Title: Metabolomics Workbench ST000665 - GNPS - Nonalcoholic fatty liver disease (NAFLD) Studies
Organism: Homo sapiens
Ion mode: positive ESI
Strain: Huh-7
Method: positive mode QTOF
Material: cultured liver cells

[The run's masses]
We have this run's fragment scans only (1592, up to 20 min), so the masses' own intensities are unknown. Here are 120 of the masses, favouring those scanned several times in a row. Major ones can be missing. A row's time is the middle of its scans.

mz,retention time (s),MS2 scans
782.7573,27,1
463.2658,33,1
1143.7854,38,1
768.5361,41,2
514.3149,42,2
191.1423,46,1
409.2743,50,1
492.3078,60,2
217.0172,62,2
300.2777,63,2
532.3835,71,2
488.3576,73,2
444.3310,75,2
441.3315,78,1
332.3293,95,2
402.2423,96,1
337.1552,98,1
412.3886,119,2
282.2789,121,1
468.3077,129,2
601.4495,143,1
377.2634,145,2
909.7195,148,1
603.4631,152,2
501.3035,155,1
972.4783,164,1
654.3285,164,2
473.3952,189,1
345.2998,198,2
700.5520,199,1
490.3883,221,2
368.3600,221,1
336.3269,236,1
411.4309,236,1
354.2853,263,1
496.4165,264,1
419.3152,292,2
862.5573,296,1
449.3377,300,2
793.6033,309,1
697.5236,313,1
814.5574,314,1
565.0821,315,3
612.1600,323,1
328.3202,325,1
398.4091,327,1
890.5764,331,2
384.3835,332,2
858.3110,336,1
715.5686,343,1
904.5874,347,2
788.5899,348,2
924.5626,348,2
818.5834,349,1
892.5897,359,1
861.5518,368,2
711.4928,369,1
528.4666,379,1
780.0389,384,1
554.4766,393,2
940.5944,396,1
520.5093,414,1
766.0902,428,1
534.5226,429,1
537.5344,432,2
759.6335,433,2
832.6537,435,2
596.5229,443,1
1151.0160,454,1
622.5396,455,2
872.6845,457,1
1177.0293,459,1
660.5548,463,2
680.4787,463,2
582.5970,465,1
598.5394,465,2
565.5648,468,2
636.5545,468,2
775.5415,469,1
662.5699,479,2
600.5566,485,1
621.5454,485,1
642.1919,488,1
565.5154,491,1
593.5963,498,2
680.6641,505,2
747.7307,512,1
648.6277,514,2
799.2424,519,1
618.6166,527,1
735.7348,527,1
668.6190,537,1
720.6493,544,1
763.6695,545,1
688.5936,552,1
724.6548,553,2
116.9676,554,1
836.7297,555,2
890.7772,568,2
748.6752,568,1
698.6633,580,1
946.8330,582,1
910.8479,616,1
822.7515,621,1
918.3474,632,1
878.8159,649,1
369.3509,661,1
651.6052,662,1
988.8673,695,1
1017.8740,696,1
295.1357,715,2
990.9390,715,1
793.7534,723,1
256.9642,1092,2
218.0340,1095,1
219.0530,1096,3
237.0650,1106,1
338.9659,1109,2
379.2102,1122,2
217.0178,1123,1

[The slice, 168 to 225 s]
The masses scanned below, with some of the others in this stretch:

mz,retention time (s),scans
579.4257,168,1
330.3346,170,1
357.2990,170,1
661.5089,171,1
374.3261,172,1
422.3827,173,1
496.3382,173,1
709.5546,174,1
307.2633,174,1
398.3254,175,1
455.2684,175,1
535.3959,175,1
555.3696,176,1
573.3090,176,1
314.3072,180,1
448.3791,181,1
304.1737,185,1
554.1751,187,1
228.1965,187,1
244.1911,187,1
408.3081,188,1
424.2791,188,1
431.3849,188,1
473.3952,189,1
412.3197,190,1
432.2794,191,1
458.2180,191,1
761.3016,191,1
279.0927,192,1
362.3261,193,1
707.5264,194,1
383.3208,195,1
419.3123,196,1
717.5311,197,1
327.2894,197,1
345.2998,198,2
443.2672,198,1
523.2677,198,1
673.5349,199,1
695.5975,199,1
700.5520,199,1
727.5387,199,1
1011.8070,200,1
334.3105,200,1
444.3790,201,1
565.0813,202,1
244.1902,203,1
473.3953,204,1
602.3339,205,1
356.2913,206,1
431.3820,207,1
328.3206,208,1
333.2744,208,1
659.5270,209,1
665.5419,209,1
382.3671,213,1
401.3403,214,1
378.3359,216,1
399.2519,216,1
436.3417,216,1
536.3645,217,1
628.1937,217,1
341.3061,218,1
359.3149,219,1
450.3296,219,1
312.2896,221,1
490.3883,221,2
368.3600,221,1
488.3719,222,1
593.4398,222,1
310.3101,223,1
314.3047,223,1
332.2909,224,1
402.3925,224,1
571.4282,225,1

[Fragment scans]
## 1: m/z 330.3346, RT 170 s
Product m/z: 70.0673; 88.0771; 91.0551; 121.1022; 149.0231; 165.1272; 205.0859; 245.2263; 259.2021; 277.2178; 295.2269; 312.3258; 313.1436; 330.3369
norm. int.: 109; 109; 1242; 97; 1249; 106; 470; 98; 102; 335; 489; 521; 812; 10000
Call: Ion formula probably C20H44NO2+.

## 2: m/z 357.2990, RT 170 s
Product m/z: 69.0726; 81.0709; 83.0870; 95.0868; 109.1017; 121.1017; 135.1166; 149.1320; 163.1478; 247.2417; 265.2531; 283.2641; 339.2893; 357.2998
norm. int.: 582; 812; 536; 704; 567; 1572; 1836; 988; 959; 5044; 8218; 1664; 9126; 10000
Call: [M+H]+ of MG 18:1, C21H40O4; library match, given at the level the spectrum supports.
Annotated peaks:
- 357.2998 = C21H41O4+ precursor
- 339.2893 = C21H39O3+
- 283.2641 = C18H35O2+
- 265.2531 = C18H33O+
- 247.2417 = C18H31+
- 163.1478 = C12H19+
- 149.1320 = C11H17+
- 135.1166 = C10H15+
- 121.1017 = C9H13+
- 109.1017 = C8H13+
- 81.0709 = C6H9+

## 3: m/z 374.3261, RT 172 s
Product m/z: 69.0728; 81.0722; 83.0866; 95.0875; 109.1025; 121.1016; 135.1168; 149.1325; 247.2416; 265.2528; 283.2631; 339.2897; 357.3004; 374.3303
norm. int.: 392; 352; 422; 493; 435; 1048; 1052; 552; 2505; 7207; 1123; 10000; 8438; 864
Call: Elutes with scan 2, and the two masses fit one molecule, C21H40O4, as [M+H]+ there and [M+NH4]+ here. [M+NH4]+ of MG 18:1, C21H40O4. (p = 0.91).
Annotated peaks:
- 374.3303 = C21H44NO4+ precursor
- 357.3004 = C21H41O4+
- 339.2897 = C21H39O3+
- 283.2631 = C18H35O2+
- 265.2528 = C18H33O+
- 247.2416 = C18H31+
- 149.1325 = C11H17+
- 135.1168 = C10H15+
- 121.1016 = C9H13+
- 83.0866 = C6H11+

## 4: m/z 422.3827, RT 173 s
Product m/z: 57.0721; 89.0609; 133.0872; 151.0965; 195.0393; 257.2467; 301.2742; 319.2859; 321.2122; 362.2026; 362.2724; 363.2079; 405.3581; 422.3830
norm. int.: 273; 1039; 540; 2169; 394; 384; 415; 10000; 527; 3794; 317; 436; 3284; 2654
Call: Ion formula probably C23H52NO5+. The call may need more than this one scan. (p = 0.58).
Candidates for C23H48O5 [M+NH4]+, with the chance of each:
- 2-[2-[2-(2-pentadecoxyethoxy)ethoxy]ethoxy]ethanol, CCCCCCCCCCCCCCCOCCOCCOCCOCCO (26%)
- not listed (74%)
Annotated peaks:
- 422.3830 = C23H52NO5+ precursor
- 405.3581 = C23H49O5+
- 319.2859 = C18H39O4+
- 151.0965 = C6H15O4+

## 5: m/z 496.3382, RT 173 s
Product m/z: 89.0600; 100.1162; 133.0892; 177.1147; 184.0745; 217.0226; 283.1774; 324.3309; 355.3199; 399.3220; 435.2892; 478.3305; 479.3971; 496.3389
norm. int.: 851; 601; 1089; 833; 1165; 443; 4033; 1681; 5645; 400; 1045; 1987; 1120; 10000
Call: Composition C24H51NO7P+; not identified further. (p = 1.00).
Annotated peaks:
- 496.3389 = C24H51NO7P+ precursor
- 478.3305 = C24H49NO6P+
- 435.2892 = C22H44O6P+
- 355.3199 = C22H43O3+
- 184.0745 = C5H15NO4P+
- 133.0892 = C9H11N+•

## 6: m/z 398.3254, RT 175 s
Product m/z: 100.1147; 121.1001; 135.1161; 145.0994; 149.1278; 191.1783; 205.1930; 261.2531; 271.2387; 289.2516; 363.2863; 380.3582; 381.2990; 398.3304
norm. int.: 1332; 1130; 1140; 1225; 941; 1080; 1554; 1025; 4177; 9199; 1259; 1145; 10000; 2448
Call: A weak lead: MG 18:1, C21H40O4, [M+CH3CN+H]+. Another ion of the same compound would help confirm this. (p = 0.51).
Annotated peaks:
- 398.3304 = C23H44NO4+ precursor
- 381.2990 = C23H41O4+
- 289.2516 = C20H33O+
- 191.1783 = C14H23+
- 135.1161 = C10H15+

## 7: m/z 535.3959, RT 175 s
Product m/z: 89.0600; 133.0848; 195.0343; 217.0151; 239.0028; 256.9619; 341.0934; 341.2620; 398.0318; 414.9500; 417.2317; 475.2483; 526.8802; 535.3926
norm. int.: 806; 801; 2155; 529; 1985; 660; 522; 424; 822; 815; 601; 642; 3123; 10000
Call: Low-mass fragments fit 89.0600 C4H9O2+. Commonly read as 89.0600 (polyethylene glycol unit), though other structures fit.

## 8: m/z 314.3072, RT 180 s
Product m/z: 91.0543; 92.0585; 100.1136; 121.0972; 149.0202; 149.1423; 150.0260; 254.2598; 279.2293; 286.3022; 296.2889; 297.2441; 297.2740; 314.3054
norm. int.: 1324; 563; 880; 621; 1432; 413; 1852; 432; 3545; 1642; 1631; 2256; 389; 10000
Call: Low-mass fragments fit 91.0543 C7H7+. Commonly read as 91.0543 (benzyl or tropylium), though other structures fit.

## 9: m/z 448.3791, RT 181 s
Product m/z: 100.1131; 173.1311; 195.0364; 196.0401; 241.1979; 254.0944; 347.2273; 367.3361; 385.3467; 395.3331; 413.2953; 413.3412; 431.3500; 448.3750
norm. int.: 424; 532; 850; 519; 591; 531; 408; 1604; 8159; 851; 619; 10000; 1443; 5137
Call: Ranked ion formulas (unconfirmed): C28H50NO3+, score 0.69. Assuming C28H50NO3+: assigned ions: 431.3500 C28H47O3+, 413.3412 C28H45O2+, 395.3331 C28H43O+, 385.3467 C27H45O+, 367.3361 C27H43+.

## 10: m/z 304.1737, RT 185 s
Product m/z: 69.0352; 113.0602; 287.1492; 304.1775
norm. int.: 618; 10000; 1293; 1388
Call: Composition C14H26NO6+; not identified further. (p = 1.00). Likely class: Carboxylic acids and derivatives.
Annotated peaks:
- 304.1775 = C14H26NO6+ precursor
- 287.1492 = C14H23O6+
- 113.0602 = C6H9O2+

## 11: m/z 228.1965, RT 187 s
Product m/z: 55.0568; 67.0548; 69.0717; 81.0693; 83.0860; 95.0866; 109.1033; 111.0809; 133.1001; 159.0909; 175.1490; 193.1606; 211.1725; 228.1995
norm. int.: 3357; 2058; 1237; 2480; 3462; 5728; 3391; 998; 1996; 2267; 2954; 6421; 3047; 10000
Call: Neutral losses: H2O + NH3 to 193.1606. Low-mass fragments fit 111.0809 C7H11O+, 95.0866 C7H11+, 83.0860 C6H11+, 81.0693 C6H9+, 67.0548 C5H7+.

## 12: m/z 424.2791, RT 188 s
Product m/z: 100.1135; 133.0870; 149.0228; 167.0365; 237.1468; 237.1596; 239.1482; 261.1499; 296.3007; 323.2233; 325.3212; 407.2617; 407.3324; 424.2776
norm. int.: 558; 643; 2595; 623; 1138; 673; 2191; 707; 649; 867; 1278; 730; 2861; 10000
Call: Low-mass fragments fit 133.0870 C6H13O3+. Commonly read as 133.0870 (polyethylene glycol unit), though other structures fit.

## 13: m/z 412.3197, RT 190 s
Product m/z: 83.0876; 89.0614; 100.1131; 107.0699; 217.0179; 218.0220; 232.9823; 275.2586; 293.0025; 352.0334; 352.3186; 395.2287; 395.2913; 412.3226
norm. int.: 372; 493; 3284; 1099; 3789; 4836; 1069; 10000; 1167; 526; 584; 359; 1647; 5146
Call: Low-mass fragments fit 107.0699 C4H11O3+, 100.1131 C6H14N+.

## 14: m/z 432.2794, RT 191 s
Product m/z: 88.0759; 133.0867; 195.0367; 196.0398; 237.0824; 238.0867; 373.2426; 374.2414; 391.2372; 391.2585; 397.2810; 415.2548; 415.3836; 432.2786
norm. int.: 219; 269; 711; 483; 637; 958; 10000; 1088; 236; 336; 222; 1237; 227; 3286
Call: Neutral losses: NH3 to 415.2548.

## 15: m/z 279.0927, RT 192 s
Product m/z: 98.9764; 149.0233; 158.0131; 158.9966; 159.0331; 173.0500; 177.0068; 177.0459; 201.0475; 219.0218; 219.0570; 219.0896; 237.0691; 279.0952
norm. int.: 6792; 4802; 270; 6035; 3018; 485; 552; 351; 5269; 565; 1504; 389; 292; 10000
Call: Composition C18H16OP+; not identified further. Some main peaks are unassigned, so the spectrum may be mixed.

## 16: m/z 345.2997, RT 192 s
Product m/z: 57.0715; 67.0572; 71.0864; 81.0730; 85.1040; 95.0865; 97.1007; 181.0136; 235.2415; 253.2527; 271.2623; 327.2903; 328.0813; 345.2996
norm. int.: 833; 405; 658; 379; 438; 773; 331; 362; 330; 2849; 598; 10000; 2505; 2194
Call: A weak lead: MG 17:0, C20H40O4, [M+H]+. (p = 0.62).
Annotated peaks:
- 345.2996 = C20H41O4+ precursor
- 327.2903 = C20H39O3+
- 271.2623 = C17H35O2+
- 253.2527 = C17H33O+
- 95.0865 = C7H11+
- 71.0864 = C5H11+

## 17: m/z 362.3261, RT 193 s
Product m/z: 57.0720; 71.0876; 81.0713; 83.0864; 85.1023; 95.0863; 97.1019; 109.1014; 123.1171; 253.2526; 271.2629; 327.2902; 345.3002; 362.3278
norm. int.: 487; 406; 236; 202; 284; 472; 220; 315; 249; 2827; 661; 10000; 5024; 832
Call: Elutes with scan 16, and together they fit one molecule, C20H40O4, as [M+H]+ there and [M+NH4]+ here. The ion is then C20H44NO4+.
Annotated peaks:
- 362.3278 = C20H44NO4+ precursor
- 345.3002 = C20H41O4+
- 327.2902 = C20H39O3+
- 271.2629 = C17H35O2+
- 253.2526 = C17H33O+
- 95.0863 = C7H11+

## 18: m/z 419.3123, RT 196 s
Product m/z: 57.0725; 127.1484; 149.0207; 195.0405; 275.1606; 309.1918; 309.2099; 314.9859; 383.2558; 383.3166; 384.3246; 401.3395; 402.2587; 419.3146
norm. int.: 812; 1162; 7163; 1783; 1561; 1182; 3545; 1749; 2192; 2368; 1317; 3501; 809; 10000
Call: Low-mass fragments fit 127.1484 C9H19+.

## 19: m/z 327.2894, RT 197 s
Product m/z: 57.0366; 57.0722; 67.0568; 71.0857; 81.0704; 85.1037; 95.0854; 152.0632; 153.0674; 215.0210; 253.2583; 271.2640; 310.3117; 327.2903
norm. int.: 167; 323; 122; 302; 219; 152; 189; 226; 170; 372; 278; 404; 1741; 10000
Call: Elutes with scan 16, and the two masses fit one molecule, C20H40O4, as [M+H]+ there and [M+H-H2O]+ here. Going by this scan only: Low-mass fragments fit 95.0854 C7H11+, 81.0704 C6H9+, 71.0857 C5H11+.

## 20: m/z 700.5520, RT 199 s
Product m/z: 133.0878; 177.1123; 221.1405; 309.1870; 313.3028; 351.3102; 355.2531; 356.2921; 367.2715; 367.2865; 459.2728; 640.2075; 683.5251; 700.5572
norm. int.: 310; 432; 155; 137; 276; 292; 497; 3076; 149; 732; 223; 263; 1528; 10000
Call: Composition C36H78NO11+; not identified further. (p = 0.91).
Annotated peaks:
- 700.5572 = C36H78NO11+ precursor
- 355.2531 = C23H33NO2+•
- 309.1870 = C21H25O2+
- 177.1123 = C8H17O4+

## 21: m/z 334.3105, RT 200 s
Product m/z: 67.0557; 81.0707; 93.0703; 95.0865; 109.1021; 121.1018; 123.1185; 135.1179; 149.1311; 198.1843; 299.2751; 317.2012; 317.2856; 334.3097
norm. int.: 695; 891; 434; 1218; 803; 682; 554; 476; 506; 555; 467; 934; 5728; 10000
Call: Composition C22H40NO+; not identified further. (p = 0.99).
Annotated peaks:
- 334.3097 = C22H40NO+ precursor
- 317.2856 = C22H37O+
- 299.2751 = C22H35+
- 198.1843 = C12H24NO+
- 135.1179 = C10H15+
- 121.1018 = C9H13+
- 109.1021 = C8H13+
- 95.0865 = C7H11+
- 93.0703 = C7H9+
- 81.0707 = C6H9+

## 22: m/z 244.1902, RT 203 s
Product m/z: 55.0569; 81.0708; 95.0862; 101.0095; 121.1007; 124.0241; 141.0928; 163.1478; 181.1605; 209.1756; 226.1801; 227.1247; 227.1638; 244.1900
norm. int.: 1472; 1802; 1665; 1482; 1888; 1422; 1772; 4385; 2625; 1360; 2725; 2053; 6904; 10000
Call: Composition C13H26NO3+; not identified further. (p = 1.00).
Candidates for C13H25NO3 [M+H]+, with the chance of each:
- 13-amino-13-oxotridecanoic acid, NC(=O)CCCCCCCCCCCC(=O)O (in silico) (11%)
- not listed (89%)
Annotated peaks:
- 244.1900 = C13H26NO3+ precursor
- 227.1638 = C13H23O3+
- 226.1801 = C13H24NO2+
- 163.1478 = C12H19+
- 121.1007 = C9H13+
- 95.0862 = C7H11+
- 81.0708 = C6H9+

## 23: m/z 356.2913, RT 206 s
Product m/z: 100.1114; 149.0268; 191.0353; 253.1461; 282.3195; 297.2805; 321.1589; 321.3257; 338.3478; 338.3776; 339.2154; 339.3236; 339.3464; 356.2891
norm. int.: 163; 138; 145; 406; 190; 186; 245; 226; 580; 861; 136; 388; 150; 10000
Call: Low-mass fragments fit 100.1114 C6H14N+.

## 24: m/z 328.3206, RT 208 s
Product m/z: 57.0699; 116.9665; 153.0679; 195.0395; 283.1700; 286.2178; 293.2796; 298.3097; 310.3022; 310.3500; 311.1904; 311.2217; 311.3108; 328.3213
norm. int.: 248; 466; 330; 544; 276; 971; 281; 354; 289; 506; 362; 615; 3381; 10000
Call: Ion formula probably C20H42NO2+.

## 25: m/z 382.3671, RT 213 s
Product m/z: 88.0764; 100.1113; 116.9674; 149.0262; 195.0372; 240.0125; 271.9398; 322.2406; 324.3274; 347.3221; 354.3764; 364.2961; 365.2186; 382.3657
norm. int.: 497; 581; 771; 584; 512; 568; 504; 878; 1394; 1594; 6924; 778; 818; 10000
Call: Ion formula probably C24H48NO2+.

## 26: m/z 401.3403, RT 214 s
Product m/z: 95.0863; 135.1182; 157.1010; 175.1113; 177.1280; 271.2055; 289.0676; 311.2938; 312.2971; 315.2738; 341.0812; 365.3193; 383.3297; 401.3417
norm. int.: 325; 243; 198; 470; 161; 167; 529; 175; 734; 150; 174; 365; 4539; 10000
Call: Composition C27H45O2+; not identified further. (p = 1.00). Likely class: Steroids and steroid derivatives.
Annotated peaks:
- 401.3417 = C27H45O2+ precursor
- 383.3297 = C27H43O+
- 365.3193 = C27H41+
- 175.1113 = C12H15O+
- 157.1010 = C12H13+
- 95.0863 = C7H11+

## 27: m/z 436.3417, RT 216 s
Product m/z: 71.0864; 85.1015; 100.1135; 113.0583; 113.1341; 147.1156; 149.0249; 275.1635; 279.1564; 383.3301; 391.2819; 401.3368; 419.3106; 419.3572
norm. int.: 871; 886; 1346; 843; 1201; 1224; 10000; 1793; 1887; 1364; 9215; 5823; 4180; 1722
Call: Low-mass fragments fit 85.1015 C6H13+, 71.0864 C5H11+.

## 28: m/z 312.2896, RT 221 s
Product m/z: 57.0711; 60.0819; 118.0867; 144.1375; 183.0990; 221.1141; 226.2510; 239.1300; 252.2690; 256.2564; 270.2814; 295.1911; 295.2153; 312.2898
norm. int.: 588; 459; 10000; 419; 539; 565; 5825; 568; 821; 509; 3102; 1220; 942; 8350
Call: Ion formula probably C19H38NO2+. A better scan would help confirm this.

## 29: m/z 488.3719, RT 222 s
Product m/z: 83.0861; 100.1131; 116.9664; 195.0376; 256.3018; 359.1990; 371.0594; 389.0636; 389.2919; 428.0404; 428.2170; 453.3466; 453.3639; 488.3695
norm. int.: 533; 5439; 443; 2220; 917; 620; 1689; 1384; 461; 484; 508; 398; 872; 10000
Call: Low-mass fragments fit 100.1131 C6H14N+, 83.0861 C6H11+.

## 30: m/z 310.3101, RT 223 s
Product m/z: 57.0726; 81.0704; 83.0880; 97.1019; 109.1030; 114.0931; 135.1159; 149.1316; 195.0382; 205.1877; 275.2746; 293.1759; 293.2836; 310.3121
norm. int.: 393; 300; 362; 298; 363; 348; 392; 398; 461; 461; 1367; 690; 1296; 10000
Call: Composition C20H40NO+; not identified further.

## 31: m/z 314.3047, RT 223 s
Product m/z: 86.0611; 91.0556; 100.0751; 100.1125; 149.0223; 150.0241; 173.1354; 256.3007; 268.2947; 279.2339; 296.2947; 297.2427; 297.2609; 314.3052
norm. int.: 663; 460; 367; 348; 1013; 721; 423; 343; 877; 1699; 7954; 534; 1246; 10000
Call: C19H40NO2+; most likely C19H39NO2 as [M+H]+. No structure assigned. A better scan would help confirm this. (p = 0.81).
Annotated peaks:
- 314.3052 = C19H40NO2+ precursor
- 296.2947 = C19H38NO+
- 256.3007 = C17H38N+
- 100.1125 = C6H14N+
- 100.0751 = C5H10NO+
- 86.0611 = C4H8NO+

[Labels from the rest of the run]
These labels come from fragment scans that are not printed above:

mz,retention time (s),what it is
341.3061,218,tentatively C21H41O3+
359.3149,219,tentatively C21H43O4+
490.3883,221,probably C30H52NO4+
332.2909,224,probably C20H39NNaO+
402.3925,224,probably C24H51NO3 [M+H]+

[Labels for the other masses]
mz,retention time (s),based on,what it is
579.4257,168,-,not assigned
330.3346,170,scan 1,tentatively C20H44NO2+
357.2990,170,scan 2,"putatively MG 18:1, C21H40O4 [M+H]+"
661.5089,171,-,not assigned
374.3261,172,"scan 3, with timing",probably [M+NH4]+ of the molecule that gives 357.2990 (putatively MG 18:1)
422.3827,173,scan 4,tentatively C23H52NO5+
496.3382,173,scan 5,C24H51NO7P+
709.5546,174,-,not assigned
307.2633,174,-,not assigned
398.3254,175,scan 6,"tentatively MG 18:1, C21H40O4 [M+CH3CN+H]+"
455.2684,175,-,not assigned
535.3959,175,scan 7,not assigned
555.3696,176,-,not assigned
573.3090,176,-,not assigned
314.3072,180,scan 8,not assigned
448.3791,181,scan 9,not assigned
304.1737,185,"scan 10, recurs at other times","C14H26NO6+ (perhaps background, or a peak's tail)"
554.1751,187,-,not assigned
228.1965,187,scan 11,not assigned
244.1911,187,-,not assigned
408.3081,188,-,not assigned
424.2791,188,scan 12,not assigned
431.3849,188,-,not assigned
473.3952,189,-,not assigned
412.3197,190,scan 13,not assigned
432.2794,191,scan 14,not assigned
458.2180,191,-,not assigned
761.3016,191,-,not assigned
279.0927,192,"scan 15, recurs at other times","probably C18H16OP+ (the spectrum may be mixed) (perhaps background, or a peak's tail)"
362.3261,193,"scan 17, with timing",probably [M+NH4]+ of the molecule that gives 345.2998 (tentatively MG 17:0)
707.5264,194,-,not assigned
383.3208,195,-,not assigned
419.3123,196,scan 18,not assigned
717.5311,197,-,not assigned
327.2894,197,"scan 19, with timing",probably [M+H-H2O]+ of the molecule that gives 345.2998 (tentatively MG 17:0)
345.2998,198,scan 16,"tentatively MG 17:0, C20H40O4 [M+H]+"
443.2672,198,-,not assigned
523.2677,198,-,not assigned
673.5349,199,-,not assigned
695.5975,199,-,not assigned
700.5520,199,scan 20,C36H78NO11+
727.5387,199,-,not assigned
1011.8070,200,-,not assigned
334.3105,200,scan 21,C22H40NO+
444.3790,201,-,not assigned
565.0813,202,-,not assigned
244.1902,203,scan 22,C13H26NO3+
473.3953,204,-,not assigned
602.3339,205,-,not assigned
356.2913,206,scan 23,not assigned
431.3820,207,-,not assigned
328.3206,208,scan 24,tentatively C20H42NO2+
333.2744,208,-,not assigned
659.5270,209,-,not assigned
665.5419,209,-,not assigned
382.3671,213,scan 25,tentatively C24H48NO2+
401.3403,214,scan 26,C27H45O2+
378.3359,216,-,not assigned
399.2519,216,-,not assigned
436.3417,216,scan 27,not assigned
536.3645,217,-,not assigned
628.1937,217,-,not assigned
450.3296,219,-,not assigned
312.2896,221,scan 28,tentatively C19H38NO2+
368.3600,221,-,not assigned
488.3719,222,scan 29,not assigned
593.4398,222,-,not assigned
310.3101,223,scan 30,probably C20H40NO+
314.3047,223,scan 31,probably C19H39NO2 [M+H]+
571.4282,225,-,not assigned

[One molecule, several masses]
- At 170 s, 2 masses probably come from one molecule, putatively MG 18:1 (C21H40O4): 357.2990 [M+H]+ and 374.3261 [M+NH4]+.
- At 198 s, 3 masses probably come from one molecule, tentatively MG 17:0 (C20H40O4): 345.2998 [M+H]+, 362.3261 [M+NH4]+ and 327.2894 [M+H-H2O]+.